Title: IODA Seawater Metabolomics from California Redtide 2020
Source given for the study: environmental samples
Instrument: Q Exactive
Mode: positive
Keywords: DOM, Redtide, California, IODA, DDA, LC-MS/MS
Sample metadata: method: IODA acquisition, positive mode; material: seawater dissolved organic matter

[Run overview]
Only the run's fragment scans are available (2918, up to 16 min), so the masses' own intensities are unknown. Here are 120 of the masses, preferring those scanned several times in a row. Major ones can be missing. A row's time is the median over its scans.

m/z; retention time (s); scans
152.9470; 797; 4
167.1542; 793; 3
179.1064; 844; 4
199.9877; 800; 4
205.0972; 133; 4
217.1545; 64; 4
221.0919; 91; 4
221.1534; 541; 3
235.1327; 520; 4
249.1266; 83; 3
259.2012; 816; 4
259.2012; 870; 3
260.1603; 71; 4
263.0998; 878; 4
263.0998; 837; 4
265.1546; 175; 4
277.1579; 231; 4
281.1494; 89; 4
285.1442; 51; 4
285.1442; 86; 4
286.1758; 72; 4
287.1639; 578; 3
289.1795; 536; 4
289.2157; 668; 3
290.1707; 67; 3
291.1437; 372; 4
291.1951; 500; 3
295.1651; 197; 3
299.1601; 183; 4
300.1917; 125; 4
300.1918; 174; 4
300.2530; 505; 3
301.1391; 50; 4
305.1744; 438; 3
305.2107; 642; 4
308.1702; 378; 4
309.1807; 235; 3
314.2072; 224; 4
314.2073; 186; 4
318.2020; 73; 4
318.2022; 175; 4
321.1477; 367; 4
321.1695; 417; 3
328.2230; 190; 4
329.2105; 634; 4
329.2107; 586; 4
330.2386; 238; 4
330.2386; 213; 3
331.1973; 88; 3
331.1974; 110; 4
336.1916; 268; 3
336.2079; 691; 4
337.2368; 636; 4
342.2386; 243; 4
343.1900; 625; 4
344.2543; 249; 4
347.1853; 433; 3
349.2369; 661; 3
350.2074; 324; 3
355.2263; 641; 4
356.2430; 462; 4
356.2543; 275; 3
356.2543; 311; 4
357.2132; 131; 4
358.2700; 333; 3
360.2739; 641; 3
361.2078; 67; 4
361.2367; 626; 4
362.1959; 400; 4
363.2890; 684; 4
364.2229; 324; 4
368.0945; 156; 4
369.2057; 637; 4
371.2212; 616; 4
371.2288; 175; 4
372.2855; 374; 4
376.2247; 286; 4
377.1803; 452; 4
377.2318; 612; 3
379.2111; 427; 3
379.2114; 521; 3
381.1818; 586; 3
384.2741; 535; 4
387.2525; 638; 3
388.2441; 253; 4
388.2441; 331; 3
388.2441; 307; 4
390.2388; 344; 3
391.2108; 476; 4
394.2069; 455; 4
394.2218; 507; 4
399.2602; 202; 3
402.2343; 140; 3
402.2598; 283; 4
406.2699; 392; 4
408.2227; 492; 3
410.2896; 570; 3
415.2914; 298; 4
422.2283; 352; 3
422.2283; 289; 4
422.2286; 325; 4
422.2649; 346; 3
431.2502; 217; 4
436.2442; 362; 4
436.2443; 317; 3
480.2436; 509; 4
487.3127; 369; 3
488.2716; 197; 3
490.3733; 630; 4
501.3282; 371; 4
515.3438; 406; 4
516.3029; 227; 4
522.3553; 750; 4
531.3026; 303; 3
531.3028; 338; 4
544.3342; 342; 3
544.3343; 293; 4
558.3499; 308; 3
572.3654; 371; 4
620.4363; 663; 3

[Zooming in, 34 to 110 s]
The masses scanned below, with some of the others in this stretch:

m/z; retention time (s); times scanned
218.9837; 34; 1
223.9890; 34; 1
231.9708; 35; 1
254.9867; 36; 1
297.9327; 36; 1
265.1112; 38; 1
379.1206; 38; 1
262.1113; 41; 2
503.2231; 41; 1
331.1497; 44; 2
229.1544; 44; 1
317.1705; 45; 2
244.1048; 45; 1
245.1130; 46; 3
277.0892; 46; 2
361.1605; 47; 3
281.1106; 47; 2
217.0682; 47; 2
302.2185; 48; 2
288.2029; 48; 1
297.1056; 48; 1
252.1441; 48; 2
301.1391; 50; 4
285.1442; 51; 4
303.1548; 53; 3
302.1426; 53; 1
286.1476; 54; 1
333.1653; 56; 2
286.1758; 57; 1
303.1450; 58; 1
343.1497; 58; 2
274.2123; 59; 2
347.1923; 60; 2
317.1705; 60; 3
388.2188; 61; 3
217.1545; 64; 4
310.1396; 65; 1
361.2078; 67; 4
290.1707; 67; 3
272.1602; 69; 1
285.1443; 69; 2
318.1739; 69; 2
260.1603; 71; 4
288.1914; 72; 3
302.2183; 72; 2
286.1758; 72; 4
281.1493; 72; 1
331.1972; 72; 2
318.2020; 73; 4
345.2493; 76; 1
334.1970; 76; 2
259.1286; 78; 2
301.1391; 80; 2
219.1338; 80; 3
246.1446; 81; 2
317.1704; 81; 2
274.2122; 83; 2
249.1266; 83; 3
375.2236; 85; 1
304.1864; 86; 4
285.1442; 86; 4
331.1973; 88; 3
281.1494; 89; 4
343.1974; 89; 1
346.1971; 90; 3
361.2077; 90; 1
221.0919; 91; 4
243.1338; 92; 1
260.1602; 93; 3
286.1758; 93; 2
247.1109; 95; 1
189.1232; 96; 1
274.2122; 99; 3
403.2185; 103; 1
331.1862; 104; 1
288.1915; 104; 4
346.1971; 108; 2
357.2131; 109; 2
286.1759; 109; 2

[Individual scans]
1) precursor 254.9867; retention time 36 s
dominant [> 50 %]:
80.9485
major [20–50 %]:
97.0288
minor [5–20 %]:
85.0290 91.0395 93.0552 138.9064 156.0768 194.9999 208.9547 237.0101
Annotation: Likely inorganic or metal-containing ion. This scan alone may not settle the call.

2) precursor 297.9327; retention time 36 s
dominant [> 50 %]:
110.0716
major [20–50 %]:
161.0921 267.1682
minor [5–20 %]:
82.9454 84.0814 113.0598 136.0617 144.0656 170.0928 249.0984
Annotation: No formula scored well. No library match.

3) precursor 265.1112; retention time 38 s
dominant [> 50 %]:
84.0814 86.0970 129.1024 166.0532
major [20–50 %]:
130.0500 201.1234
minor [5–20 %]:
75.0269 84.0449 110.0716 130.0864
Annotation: Fragments with one fitting formula: 110.0716 C5H8N3+, 86.0970 C5H12N+, 84.0814 C5H10N+, 84.0449 C4H6NO+. Often a marker: 110.0716 (histidine immonium), 86.0970 (leucine or isoleucine immonium), 84.0814 (lysine or pipecolate immonium); isomers are possible. Tentative formulas, best first: C12H17N4OS+, score 0.13. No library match.

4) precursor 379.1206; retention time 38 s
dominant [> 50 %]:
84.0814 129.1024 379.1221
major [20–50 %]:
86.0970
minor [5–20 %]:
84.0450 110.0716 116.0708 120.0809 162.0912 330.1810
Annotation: Fragments with one fitting formula: 129.1024 C6H13N2O+, 120.0809 C8H10N+, 116.0708 C5H10NO2+, 110.0716 C5H8N3+, 86.0970 C5H12N+, 84.0814 C5H10N+. Often a marker: 110.0716 (histidine immonium), 86.0970 (leucine or isoleucine immonium), 84.0814 (lysine or pipecolate immonium); isomers are possible. Tentative formulas, best first: C22H20ClN2O2+, score 0.47; C11H19N6O9+, score 0.10. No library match.

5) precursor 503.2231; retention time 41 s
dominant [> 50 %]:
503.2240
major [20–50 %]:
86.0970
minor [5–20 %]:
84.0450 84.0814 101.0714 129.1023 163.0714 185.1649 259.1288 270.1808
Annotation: Fragments with one fitting formula: 129.1023 C6H13N2O+, 101.0714 C4H9N2O+, 86.0970 C5H12N+, 84.0814 C5H10N+. Often a marker: 86.0970 (leucine or isoleucine immonium), 84.0814 (lysine or pipecolate immonium); isomers are possible. No formula scored well. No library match.

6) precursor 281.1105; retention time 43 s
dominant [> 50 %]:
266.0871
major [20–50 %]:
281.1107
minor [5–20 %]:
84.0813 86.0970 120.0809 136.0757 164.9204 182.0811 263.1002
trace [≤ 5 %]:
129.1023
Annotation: Ion formula probably C11H18N2NaO5+.
Peak formulas, by exact mass:
  84.0813 = C5H10N+ (C6H8NNaO5 lost)
  86.0970 = C5H12N+ (C6H6NNaO5 lost)
  120.0809 = C8H10N+ (C3H8NNaO5 lost)
  129.1023 = C6H13N2O+ (C5H5NaO4 lost)
  136.0757 = C8H10NO+ (C3H8NNaO4 lost)
  182.0811 = C9H12NO3+ (C2H6NNaO2 lost)
  263.1002 = C11H16N2NaO4+ (H2O lost)
  266.0871 = C10H15N2NaO5+•
  281.1107 = precursor
Possible structures for C11H18N2O5 [M+Na]+ (probability):
  16% COC1=C(N)CC(O)(CO)CC1=NC=C(O)CO (in silico)
  84% none of these

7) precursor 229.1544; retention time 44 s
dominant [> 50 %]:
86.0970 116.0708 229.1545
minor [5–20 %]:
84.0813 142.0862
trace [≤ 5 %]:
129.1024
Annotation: Tentatively H-Ile-Pro-OH, CCC(C)C(N)C(=O)N1CCCC1C(=O)O or a related isomer (C11H20N2O3, [M+H]+). Likely class: Carboxylic acids and derivatives.
Peak formulas, by exact mass:
  84.0813 = C5H10N+ (C6H11NO3 lost)
  86.0970 = C5H12N+ (C6H9NO3 lost)
  116.0708 = C5H10NO2+ (C6H11NO lost)
  129.1024 = C6H13N2O+ (C5H8O2 lost)
  142.0862 = C7H12NO2+ (C4H9NO lost)
  229.1545 = precursor
Possible structures for C11H20N2O3 [M+H]+ (probability):
  18% H-Ile-Pro-OH, CCC(C)C(N)C(=O)N1CCCC1C(=O)O
  14% Leucylproline, CC(C)CC(N)C(=O)N1CCCC1C(=O)O
  68% none of these

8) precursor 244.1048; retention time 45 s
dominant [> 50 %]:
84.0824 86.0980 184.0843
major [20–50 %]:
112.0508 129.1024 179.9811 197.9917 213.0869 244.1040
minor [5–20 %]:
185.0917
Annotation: Losses from the precursor: C2H4O2 to 184.0843. Fragments with one fitting formula: 129.1024 C6H13N2O+, 112.0508 C4H6N3O+. No formula scored well. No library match.

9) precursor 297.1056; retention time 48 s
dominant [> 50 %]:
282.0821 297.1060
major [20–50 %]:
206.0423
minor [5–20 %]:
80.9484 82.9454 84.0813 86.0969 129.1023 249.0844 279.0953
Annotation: Ion formula probably C11H18N2NaO6+. This ion alone may not settle the call.
Peak formulas, by exact mass:
  84.0813 = C5H10N+
  86.0969 = C5H12N+
  129.1023 = C6H13N2O+ (C5H5NaO5 lost)
  206.0423 = C8H9NNaO4+ (C3H9NO2 lost)
  249.0844 = C10H14N2NaO4+ (CH4O2 lost)
  279.0953 = C11H16N2NaO5+ (H2O lost)
  282.0821 = C10H15N2NaO6+•
  297.1060 = precursor

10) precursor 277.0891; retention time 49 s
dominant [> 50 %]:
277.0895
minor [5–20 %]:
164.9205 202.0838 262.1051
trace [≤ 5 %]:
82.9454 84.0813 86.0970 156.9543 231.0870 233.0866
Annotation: No formula scored well. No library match.

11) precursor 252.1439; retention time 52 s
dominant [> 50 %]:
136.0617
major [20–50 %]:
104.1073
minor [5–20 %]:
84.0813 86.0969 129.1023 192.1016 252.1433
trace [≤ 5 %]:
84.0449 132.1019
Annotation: Ion formula probably C10H22NO6+. This scan alone may not settle the call.

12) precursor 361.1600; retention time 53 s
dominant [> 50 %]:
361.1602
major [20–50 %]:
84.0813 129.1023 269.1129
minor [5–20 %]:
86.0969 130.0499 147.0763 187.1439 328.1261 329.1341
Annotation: C15H25N2O8+; most likely C15H24N2O8 as [M+H]+. No structure assigned. Likely class: Carboxylic acids and derivatives.
Peak formulas, by exact mass:
  84.0813 = C5H10N+
  86.0969 = C5H12N+
  129.1023 = C6H13N2O+
  130.0499 = C5H8NO3+
  147.0763 = C5H11N2O3+
  187.1439 = C9H19N2O2+ (C6H6O6 lost)
  269.1129 = C12H17N2O5+ (C3H8O3 lost)
  328.1261 = C14H20N2O7+•
  329.1341 = C14H21N2O7+ (CH4O lost)
  361.1602 = precursor

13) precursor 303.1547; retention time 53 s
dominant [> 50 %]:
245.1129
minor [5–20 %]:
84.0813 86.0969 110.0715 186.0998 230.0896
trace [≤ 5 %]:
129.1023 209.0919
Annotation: Ion formula probably C13H23N2O6+.
Peak formulas, by exact mass:
  84.0813 = C5H10N+
  86.0969 = C5H12N+
  129.1023 = C6H13N2O+ (C7H10O5 lost)
  209.0919 = C10H13N2O3+
  230.0896 = C9H14N2O5+•
  245.1129 = C10H17N2O5+ (C3H6O lost)
Possible structures for C13H22N2O6 [M+H]+ (probability):
  45% Palythinol, COC1=C(NCC(=O)O)CC(O)(CO)CC1=NC(C)CO
  55% none of these

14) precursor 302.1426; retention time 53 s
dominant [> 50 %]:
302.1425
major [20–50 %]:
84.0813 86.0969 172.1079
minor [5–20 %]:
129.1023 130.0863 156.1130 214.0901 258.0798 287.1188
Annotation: C13H21N2O6+; most likely C13H20N2O6 as [M+H]+. No structure assigned. Likely class: Carboxylic acids and derivatives. The selected precursor is its M+1 isotope peak.

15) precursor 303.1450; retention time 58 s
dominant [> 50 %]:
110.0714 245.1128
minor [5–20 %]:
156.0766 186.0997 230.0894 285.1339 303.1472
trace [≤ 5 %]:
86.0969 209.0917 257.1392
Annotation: C15H19N4O3+; most likely C15H18N4O3 as [M+H]+. No structure assigned. Some main peaks are unassigned, so the spectrum may be mixed.

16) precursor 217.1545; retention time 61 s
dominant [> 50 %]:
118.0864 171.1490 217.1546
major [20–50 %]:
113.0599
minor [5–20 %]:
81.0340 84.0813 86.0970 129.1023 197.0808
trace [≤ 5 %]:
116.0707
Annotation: C10H21N2O3+; most likely C10H20N2O3 as [M+H]+. No structure assigned.
Peak formulas, by exact mass:
  81.0340 = C5H5O+
  84.0813 = C5H10N+ (C5H11NO3 lost)
  86.0970 = C5H12N+ (C5H9NO3 lost)
  113.0599 = C6H9O2+ (C4H12N2O lost)
  116.0707 = C5H10NO2+ (C5H11NO lost)
  118.0864 = C5H12NO2+ (C5H9NO lost)
  129.1023 = C6H13N2O+ (C4H8O2 lost)
  171.1490 = C9H19N2O+ (CH2O2 lost)
  217.1546 = precursor

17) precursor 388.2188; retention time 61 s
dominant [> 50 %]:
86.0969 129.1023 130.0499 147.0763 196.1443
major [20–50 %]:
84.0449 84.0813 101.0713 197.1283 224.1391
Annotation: C16H30N5O6+; most likely C16H29N5O6 as [M+H]+. No structure assigned.
Peak formulas, by exact mass:
  84.0449 = C4H6NO+
  84.0813 = C5H10N+
  86.0969 = C5H12N+
  101.0713 = C4H9N2O+
  129.1023 = C6H13N2O+
  130.0499 = C5H8NO3+
  147.0763 = C5H11N2O3+
  196.1443 = C10H18N3O+ (C6H12N2O5 lost)
  197.1283 = C10H17N2O2+ (C6H13N3O4 lost)
  224.1391 = C11H18N3O2+ (C5H12N2O4 lost)
Possible structures for C16H29N5O6 [M+H]+ (probability):
  14% Gln-Leu-Gln, CC(C)CC(NC(=O)C(N)CCC(N)=O)C(=O)NC(CCC(N)=O)C(=O)O
  3% Gln-Ile-Gln, CCC(C)C(NC(=O)C(N)CCC(N)=O)C(=O)NC(CCC(N)=O)C(=O)O
  83% none of these

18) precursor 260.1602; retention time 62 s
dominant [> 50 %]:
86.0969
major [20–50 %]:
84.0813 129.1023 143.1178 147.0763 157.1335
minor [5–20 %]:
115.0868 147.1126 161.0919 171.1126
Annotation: C11H22N3O4+; most likely C11H21N3O4 as [M+H]+. No structure assigned.
Peak formulas, by exact mass:
  84.0813 = C5H10N+ (C6H12N2O4 lost)
  86.0969 = C5H12N+ (C6H10N2O4 lost)
  115.0868 = C5H11N2O+ (C6H11NO3 lost)
  129.1023 = C6H13N2O+ (C5H9NO3 lost)
  143.1178 = C7H15N2O+ (C4H7NO3 lost)
  147.0763 = C5H11N2O3+ (C6H11NO lost)
  147.1126 = C6H15N2O2+ (C5H7NO2 lost)
  157.1335 = C8H17N2O+ (C3H5NO3 lost)
  161.0919 = C6H13N2O3+ (C5H9NO lost)
  171.1126 = C8H15N2O2+ (C3H7NO2 lost)

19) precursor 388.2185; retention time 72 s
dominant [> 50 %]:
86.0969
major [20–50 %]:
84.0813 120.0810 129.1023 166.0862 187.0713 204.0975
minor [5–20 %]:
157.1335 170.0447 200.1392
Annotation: C16H30N5O6+; most likely C16H29N5O6 as [M+H]+. No structure assigned.
Peak formulas, by exact mass:
  84.0813 = C5H10N+
  86.0969 = C5H12N+
  120.0810 = C8H10N+
  129.1023 = C6H13N2O+
  157.1335 = C8H17N2O+
  166.0862 = C9H12NO2+
  170.0447 = C7H8NO4+
  187.0713 = C7H11N2O4+
  200.1392 = C9H18N3O2+ (C7H12N2O4 lost)
  204.0975 = C7H14N3O4+ (C9H16N2O2 lost)

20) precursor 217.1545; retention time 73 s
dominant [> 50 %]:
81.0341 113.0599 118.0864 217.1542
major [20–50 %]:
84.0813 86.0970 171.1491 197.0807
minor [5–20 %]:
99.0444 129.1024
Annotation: C10H21N2O3+; most likely C10H20N2O3 as [M+H]+. No structure assigned. Likely class: Carboxylic acids and derivatives.
Peak formulas, by exact mass:
  81.0341 = C5H5O+
  84.0813 = C5H10N+ (C5H11NO3 lost)
  86.0970 = C5H12N+ (C5H9NO3 lost)
  99.0444 = C5H7O2+ (C5H14N2O lost)
  113.0599 = C6H9O2+ (C4H12N2O lost)
  118.0864 = C5H12NO2+ (C5H9NO lost)
  129.1024 = C6H13N2O+ (C4H8O2 lost)
  171.1491 = C9H19N2O+ (CH2O2 lost)
  217.1542 = precursor

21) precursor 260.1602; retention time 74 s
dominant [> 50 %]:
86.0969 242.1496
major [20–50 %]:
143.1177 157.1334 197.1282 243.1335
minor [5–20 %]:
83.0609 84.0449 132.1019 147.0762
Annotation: C11H22N3O4+; most likely C11H21N3O4 as [M+H]+. No structure assigned. Likely class: Carboxylic acids and derivatives.
Peak formulas, by exact mass:
  83.0609 = C4H7N2+ (C7H15NO4 lost)
  84.0449 = C4H6NO+ (C7H16N2O3 lost)
  86.0969 = C5H12N+ (C6H10N2O4 lost)
  132.1019 = C6H14NO2+ (C5H8N2O2 lost)
  143.1177 = C7H15N2O+ (C4H7NO3 lost)
  147.0762 = C5H11N2O3+ (C6H11NO lost)
  157.1334 = C8H17N2O+ (C3H5NO3 lost)
  197.1282 = C10H17N2O2+ (CH5NO2 lost)
  242.1496 = C11H20N3O3+ (H2O lost)
  243.1335 = C11H19N2O4+ (NH3 lost)

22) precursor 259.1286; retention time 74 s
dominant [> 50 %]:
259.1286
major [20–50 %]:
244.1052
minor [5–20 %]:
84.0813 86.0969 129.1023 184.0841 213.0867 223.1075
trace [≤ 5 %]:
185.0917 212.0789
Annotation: The ion is C11H19N2O5+. Likely class: Carboxylic acids and derivatives.
Peak formulas, by exact mass:
  84.0813 = C5H10N+ (C6H9NO5 lost)
  86.0969 = C5H12N+ (C6H7NO5 lost)
  129.1023 = C6H13N2O+ (C5H6O4 lost)
  184.0841 = C8H12N2O3+•
  185.0917 = C8H13N2O3+ (C3H6O2 lost)
  212.0789 = C9H12N2O4+•
  213.0867 = C9H13N2O4+ (C2H6O lost)
  223.1075 = C11H15N2O3+ (2 H2O lost)
  244.1052 = C10H16N2O5+•
  259.1286 = precursor

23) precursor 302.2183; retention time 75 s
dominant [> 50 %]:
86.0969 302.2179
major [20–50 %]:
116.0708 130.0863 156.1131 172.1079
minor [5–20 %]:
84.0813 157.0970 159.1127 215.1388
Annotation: C13H28N5O3+; most likely C13H27N5O3 as [M+H]+. No structure assigned. Likely class: Carboxylic acids and derivatives.
Peak formulas, by exact mass:
  84.0813 = C5H10N+
  86.0969 = C5H12N+
  116.0708 = C5H10NO2+ (C8H18N4O lost)
  130.0863 = C6H12NO2+ (C7H16N4O lost)
  156.1131 = C7H14N3O+ (C6H14N2O2 lost)
  157.0970 = C7H13N2O2+ (C6H15N3O lost)
  159.1127 = C7H15N2O2+ (C6H13N3O lost)
  172.1079 = C7H14N3O2+ (C6H14N2O lost)
  215.1388 = C10H19N2O3+ (C3H9N3 lost)
  302.2179 = precursor

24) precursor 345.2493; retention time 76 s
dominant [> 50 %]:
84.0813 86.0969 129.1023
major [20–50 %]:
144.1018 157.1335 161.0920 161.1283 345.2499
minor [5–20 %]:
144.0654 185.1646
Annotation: C16H33N4O4+; most likely C16H32N4O4 as [M+H]+. No structure assigned.
Peak formulas, by exact mass:
  84.0813 = C5H10N+
  86.0969 = C5H12N+
  129.1023 = C6H13N2O+
  144.0654 = C6H10NO3+
  144.1018 = C7H14NO2+
  157.1335 = C8H17N2O+ (C8H16N2O3 lost)
  161.0920 = C6H13N2O3+ (C10H20N2O lost)
  161.1283 = C7H17N2O2+ (C9H16N2O2 lost)
  185.1646 = C10H21N2O+ (C6H12N2O3 lost)
  345.2499 = precursor

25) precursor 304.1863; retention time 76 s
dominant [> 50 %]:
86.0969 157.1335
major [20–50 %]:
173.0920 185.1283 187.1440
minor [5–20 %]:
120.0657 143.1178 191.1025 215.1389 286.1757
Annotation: C13H26N3O5+; most likely C13H25N3O5 as [M+H]+. No structure assigned.
Peak formulas, by exact mass:
  86.0969 = C5H12N+
  120.0657 = C4H10NO3+ (C9H16N2O2 lost)
  143.1178 = C7H15N2O+ (C6H11NO4 lost)
  157.1335 = C8H17N2O+ (C5H9NO4 lost)
  173.0920 = C7H13N2O3+ (C6H13NO2 lost)
  185.1283 = C9H17N2O2+ (C4H9NO3 lost)
  187.1440 = C9H19N2O2+ (C4H7NO3 lost)
  191.1025 = C7H15N2O4+ (C6H11NO lost)
  215.1389 = C10H19N2O3+ (C3H7NO2 lost)
  286.1757 = C13H24N3O4+ (H2O lost)
Possible structures for C13H25N3O5 [M+H]+ (probability):
  11% Leu-Ala-Thr, CC(C)CC(N)C(=O)NC(C)C(=O)NC(C(=O)O)C(C)O
  89% none of these

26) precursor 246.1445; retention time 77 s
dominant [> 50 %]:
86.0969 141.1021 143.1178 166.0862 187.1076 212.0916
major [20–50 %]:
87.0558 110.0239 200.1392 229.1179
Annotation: C10H20N3O4+; most likely C10H19N3O4 as [M+H]+. No structure assigned. Likely class: Carboxylic acids and derivatives.
Peak formulas, by exact mass:
  86.0969 = C5H12N+ (C5H8N2O4 lost)
  87.0558 = C3H7N2O+ (C7H13NO3 lost)
  110.0239 = C5H4NO2+
  141.1021 = C7H13N2O+ (C3H7NO3 lost)
  143.1178 = C7H15N2O+ (C3H5NO3 lost)
  166.0862 = C9H12NO2+
  187.1076 = C8H15N2O3+ (C2H5NO lost)
  200.1392 = C9H18N3O2+ (CH2O2 lost)
  229.1179 = C10H17N2O4+ (NH3 lost)

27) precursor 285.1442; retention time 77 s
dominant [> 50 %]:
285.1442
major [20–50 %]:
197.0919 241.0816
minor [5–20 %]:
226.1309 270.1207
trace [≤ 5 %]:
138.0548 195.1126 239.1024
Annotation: Level 2: Palythene | C13H20N2O5 | [M+H]+ | CC=CNC1=C(OC)C(=NCC(=O)O)CC(O)(CO)C1 Ambiguous: CCC=NC1=C(OC)C(=NCC(=O)O)CC(O)(CO)C1 fits too.
Peak formulas, by exact mass:
  138.0548 = C7H8NO2+ (C6H13NO3 lost)
  195.1126 = C10H15N2O2+ (C3H6O3 lost)
  197.0919 = C9H13N2O3+ (C4H8O2 lost)
  226.1309 = C11H18N2O3+•
  239.1024 = C11H15N2O4+ (C2H6O lost)
  241.0816 = C10H13N2O5+ (C3H8 lost)
  270.1207 = C12H18N2O5+•
  285.1442 = precursor

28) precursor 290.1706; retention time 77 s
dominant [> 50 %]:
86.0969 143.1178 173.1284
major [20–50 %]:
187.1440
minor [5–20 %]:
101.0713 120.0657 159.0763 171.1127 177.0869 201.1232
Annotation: C12H24N3O5+; most likely C12H23N3O5 as [M+H]+. No structure assigned.
Peak formulas, by exact mass:
  86.0969 = C5H12N+
  101.0713 = C4H9N2O+ (C8H15NO4 lost)
  120.0657 = C4H10NO3+ (C8H14N2O2 lost)
  143.1178 = C7H15N2O+ (C5H9NO4 lost)
  159.0763 = C6H11N2O3+ (C6H13NO2 lost)
  171.1127 = C8H15N2O2+ (C4H9NO3 lost)
  173.1284 = C8H17N2O2+ (C4H7NO3 lost)
  177.0869 = C6H13N2O4+ (C6H11NO lost)
  187.1440 = C9H19N2O2+ (C3H5NO3 lost)
  201.1232 = C9H17N2O3+ (C3H7NO2 lost)

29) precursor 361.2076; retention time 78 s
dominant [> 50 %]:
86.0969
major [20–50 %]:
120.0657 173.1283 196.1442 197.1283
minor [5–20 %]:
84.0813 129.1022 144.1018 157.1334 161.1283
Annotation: C15H29N4O6+; most likely C15H28N4O6 as [M+H]+. No structure assigned.
Peak formulas, by exact mass:
  84.0813 = C5H10N+
  86.0969 = C5H12N+
  120.0657 = C4H10NO3+
  129.1022 = C6H13N2O+
  144.1018 = C7H14NO2+
  157.1334 = C8H17N2O+
  161.1283 = C7H17N2O2+
  173.1283 = C8H17N2O2+ (C7H12N2O4 lost)
  196.1442 = C10H18N3O+ (C5H11NO5 lost)
  197.1283 = C10H17N2O2+ (C5H12N2O4 lost)

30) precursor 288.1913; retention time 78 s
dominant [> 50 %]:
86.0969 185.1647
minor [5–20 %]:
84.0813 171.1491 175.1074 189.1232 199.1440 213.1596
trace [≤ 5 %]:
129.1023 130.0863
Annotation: C13H26N3O4+; most likely C13H25N3O4 as [M+H]+. No structure assigned. Likely class: Polypeptides.
Peak formulas, by exact mass:
  84.0813 = C5H10N+
  86.0969 = C5H12N+
  129.1023 = C6H13N2O+ (C7H13NO3 lost)
  130.0863 = C6H12NO2+ (C7H14N2O2 lost)
  171.1491 = C9H19N2O+ (C4H7NO3 lost)
  175.1074 = C7H15N2O3+ (C6H11NO lost)
  185.1647 = C10H21N2O+ (C3H5NO3 lost)
  189.1232 = C8H17N2O3+ (C5H9NO lost)
  199.1440 = C10H19N2O2+ (C3H7NO2 lost)
  213.1596 = C11H21N2O2+ (C2H5NO2 lost)

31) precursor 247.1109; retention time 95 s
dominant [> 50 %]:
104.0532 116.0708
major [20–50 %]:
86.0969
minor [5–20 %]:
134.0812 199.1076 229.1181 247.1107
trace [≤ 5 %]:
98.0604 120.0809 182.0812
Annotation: Likely Methionylproline, CSCCC(N)C(=O)N1CCCC1C(=O)O or a close isomer (C10H18N2O3S, [M+H]+). Likely class: Carboxylic acids and derivatives.
Peak formulas, by exact mass:
  86.0969 = C5H12N+ (C5H7NO3S lost)
  98.0604 = C5H8NO+ (C5H11NO2S lost)
  104.0532 = C4H10NS+ (C6H9NO3 lost)
  116.0708 = C5H10NO2+ (C5H9NOS lost)
  120.0809 = C8H10N+
  134.0812 = C5H12NO3+ (C5H7NS lost)
  199.1076 = C9H15N2O3+ (CH4S lost)
  247.1107 = precursor

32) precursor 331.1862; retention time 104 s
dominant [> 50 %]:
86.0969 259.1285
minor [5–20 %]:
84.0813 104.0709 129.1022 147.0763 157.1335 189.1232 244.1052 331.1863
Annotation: Tentative formulas, best first: C15H27N2O6+, score 0.59. The first would be C15H26N2O6 as [M+H]+. Under C15H27N2O6+: assigned product ions: 259.1285 C11H19N2O5+, 189.1232 C8H17N2O3+, 157.1335 C8H17N2O+, 147.0763 C5H11N2O3+, 129.1022 C6H13N2O+, 104.0709 C4H10NO2+, 86.0969 C5H12N+, 84.0813 C5H10N+. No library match.

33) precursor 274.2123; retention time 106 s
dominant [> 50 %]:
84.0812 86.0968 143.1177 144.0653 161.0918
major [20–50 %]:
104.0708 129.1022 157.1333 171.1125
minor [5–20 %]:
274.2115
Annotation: Level 3: related to the [M+H]+ ion of Lysyl-Isoleucine, CCC(C)C(NC(=O)C(N)CCCCN)C(=O)O, with +CH2 (+14.0157 Da). That gives C13H27N3O3 ([M+H]+). The scaffold is a hypothesis.
Peak formulas, by exact mass:
  84.0812 = C5H10N+ (C8H18N2O3 lost)
  86.0968 = C5H12N+ (C8H16N2O3 lost)
  129.1022 = C6H13N2O+ (C7H15NO2 lost)
  143.1177 = C7H15N2O+ (C6H13NO2 lost)
  144.0653 = C6H10NO3+ (C7H18N2 lost)
  157.1333 = C8H17N2O+ (C5H11NO2 lost)
  161.0918 = C6H13N2O3+ (C7H15N lost)
  171.1125 = C8H15N2O2+ (C5H13NO lost)
  274.2115 = precursor

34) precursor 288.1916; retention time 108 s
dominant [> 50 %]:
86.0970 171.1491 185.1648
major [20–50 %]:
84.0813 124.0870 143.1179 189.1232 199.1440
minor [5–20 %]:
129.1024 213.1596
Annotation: C13H26N3O4+; most likely C13H25N3O4 as [M+H]+. No structure assigned. Likely class: Polypeptides.
Peak formulas, by exact mass:
  84.0813 = C5H10N+
  86.0970 = C5H12N+
  124.0870 = C6H10N3+ (C7H16O4 lost)
  129.1024 = C6H13N2O+ (C7H13NO3 lost)
  143.1179 = C7H15N2O+ (C6H11NO3 lost)
  171.1491 = C9H19N2O+ (C4H7NO3 lost)
  185.1648 = C10H21N2O+ (C3H5NO3 lost)
  189.1232 = C8H17N2O3+ (C5H9NO lost)
  199.1440 = C10H19N2O2+ (C3H7NO2 lost)
  213.1596 = C11H21N2O2+ (C2H5NO2 lost)

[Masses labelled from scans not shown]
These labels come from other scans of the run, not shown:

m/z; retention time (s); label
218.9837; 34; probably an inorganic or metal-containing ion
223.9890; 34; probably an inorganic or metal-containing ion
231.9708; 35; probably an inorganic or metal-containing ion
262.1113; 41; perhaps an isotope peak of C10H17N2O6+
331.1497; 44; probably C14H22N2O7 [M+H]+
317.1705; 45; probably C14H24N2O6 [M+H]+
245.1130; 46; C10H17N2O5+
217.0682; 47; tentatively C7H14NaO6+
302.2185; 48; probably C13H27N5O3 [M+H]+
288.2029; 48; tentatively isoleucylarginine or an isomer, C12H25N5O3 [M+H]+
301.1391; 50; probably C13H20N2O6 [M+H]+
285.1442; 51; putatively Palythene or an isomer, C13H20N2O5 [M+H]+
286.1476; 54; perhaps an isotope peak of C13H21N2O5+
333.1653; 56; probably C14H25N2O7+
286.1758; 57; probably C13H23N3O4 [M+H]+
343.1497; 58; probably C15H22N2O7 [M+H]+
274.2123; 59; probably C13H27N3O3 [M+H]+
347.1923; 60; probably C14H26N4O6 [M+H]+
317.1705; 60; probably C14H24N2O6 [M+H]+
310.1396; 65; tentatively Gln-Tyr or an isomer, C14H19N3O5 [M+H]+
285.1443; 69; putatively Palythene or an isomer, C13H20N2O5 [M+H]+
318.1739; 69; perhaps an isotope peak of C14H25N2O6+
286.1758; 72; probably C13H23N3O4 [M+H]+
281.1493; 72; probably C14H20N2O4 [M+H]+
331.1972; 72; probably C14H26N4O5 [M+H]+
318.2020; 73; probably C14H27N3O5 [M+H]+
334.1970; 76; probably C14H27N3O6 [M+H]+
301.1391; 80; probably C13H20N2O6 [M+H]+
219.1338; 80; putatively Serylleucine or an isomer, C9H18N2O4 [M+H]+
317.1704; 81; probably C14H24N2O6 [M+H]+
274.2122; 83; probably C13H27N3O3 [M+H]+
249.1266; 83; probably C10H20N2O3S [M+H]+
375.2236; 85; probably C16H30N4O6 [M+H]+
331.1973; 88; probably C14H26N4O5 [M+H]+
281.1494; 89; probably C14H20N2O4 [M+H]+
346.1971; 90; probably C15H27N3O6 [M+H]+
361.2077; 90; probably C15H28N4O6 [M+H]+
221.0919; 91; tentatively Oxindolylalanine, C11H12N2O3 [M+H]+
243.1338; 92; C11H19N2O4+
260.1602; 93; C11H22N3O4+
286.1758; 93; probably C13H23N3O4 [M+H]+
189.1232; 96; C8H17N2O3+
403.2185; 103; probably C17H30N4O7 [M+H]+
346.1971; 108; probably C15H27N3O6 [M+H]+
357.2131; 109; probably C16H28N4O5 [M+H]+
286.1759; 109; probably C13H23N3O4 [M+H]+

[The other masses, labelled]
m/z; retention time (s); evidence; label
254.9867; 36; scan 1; probably an inorganic or metal-containing ion
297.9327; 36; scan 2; unlabelled
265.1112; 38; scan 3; unlabelled
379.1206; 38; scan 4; unlabelled
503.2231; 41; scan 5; unlabelled
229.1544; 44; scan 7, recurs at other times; tentatively H-Ile-Pro-OH or an isomer, C11H20N2O3 [M+H]+ (perhaps background, or a peak's tail)
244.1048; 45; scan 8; unlabelled
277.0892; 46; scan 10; unlabelled
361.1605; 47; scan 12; probably C15H24N2O8 [M+H]+
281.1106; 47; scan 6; tentatively C11H18N2NaO5+
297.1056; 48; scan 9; tentatively C11H18N2NaO6+
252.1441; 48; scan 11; tentatively C10H22NO6+
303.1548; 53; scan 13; tentatively C13H23N2O6+
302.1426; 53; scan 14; perhaps an isotope peak of C13H21N2O6+
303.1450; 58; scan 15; probably C15H18N4O3 [M+H]+ (the spectrum may be mixed)
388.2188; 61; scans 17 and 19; probably C16H29N5O6 [M+H]+
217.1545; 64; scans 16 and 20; probably C10H20N2O3 [M+H]+
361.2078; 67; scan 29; probably C15H28N4O6 [M+H]+
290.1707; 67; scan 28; probably C12H23N3O5 [M+H]+
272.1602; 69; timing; probably [M+H-H2O]+ of the molecule that gives 290.1707 (C12H23N3O5)
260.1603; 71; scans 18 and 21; probably C11H21N3O4 [M+H]+
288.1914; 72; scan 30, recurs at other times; probably C13H25N3O4 [M+H]+ (perhaps background, or a peak's tail)
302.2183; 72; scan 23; probably C13H27N5O3 [M+H]+
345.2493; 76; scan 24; probably C16H32N4O4 [M+H]+
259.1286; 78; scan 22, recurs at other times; C11H19N2O5+ (perhaps background, or a peak's tail)
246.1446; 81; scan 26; probably C10H19N3O4 [M+H]+
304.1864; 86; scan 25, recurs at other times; probably C13H25N3O5 [M+H]+ (perhaps background, or a peak's tail)
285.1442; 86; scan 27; putatively Palythene or an isomer, C13H20N2O5 [M+H]+
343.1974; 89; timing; probably [M+H-H2O]+ of the molecule that gives 361.2077 (C15H28N4O6)
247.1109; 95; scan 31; likely Methionylproline or an isomer, C10H18N2O3S [M+H]+
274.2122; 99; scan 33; probably C13H27N3O3 [M+H]+
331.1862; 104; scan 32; unlabelled
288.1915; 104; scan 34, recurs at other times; probably C13H25N3O4 [M+H]+ (perhaps background, or a peak's tail)

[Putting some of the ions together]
- At 67 s, 2 masses probably come from one molecule, C12H23N3O5: 290.1707 [M+H]+ and 272.1602 [M+H-H2O]+.
- At 90 s, 2 masses probably come from one molecule, C15H28N4O6: 361.2077 [M+H]+ and 343.1974 [M+H-H2O]+.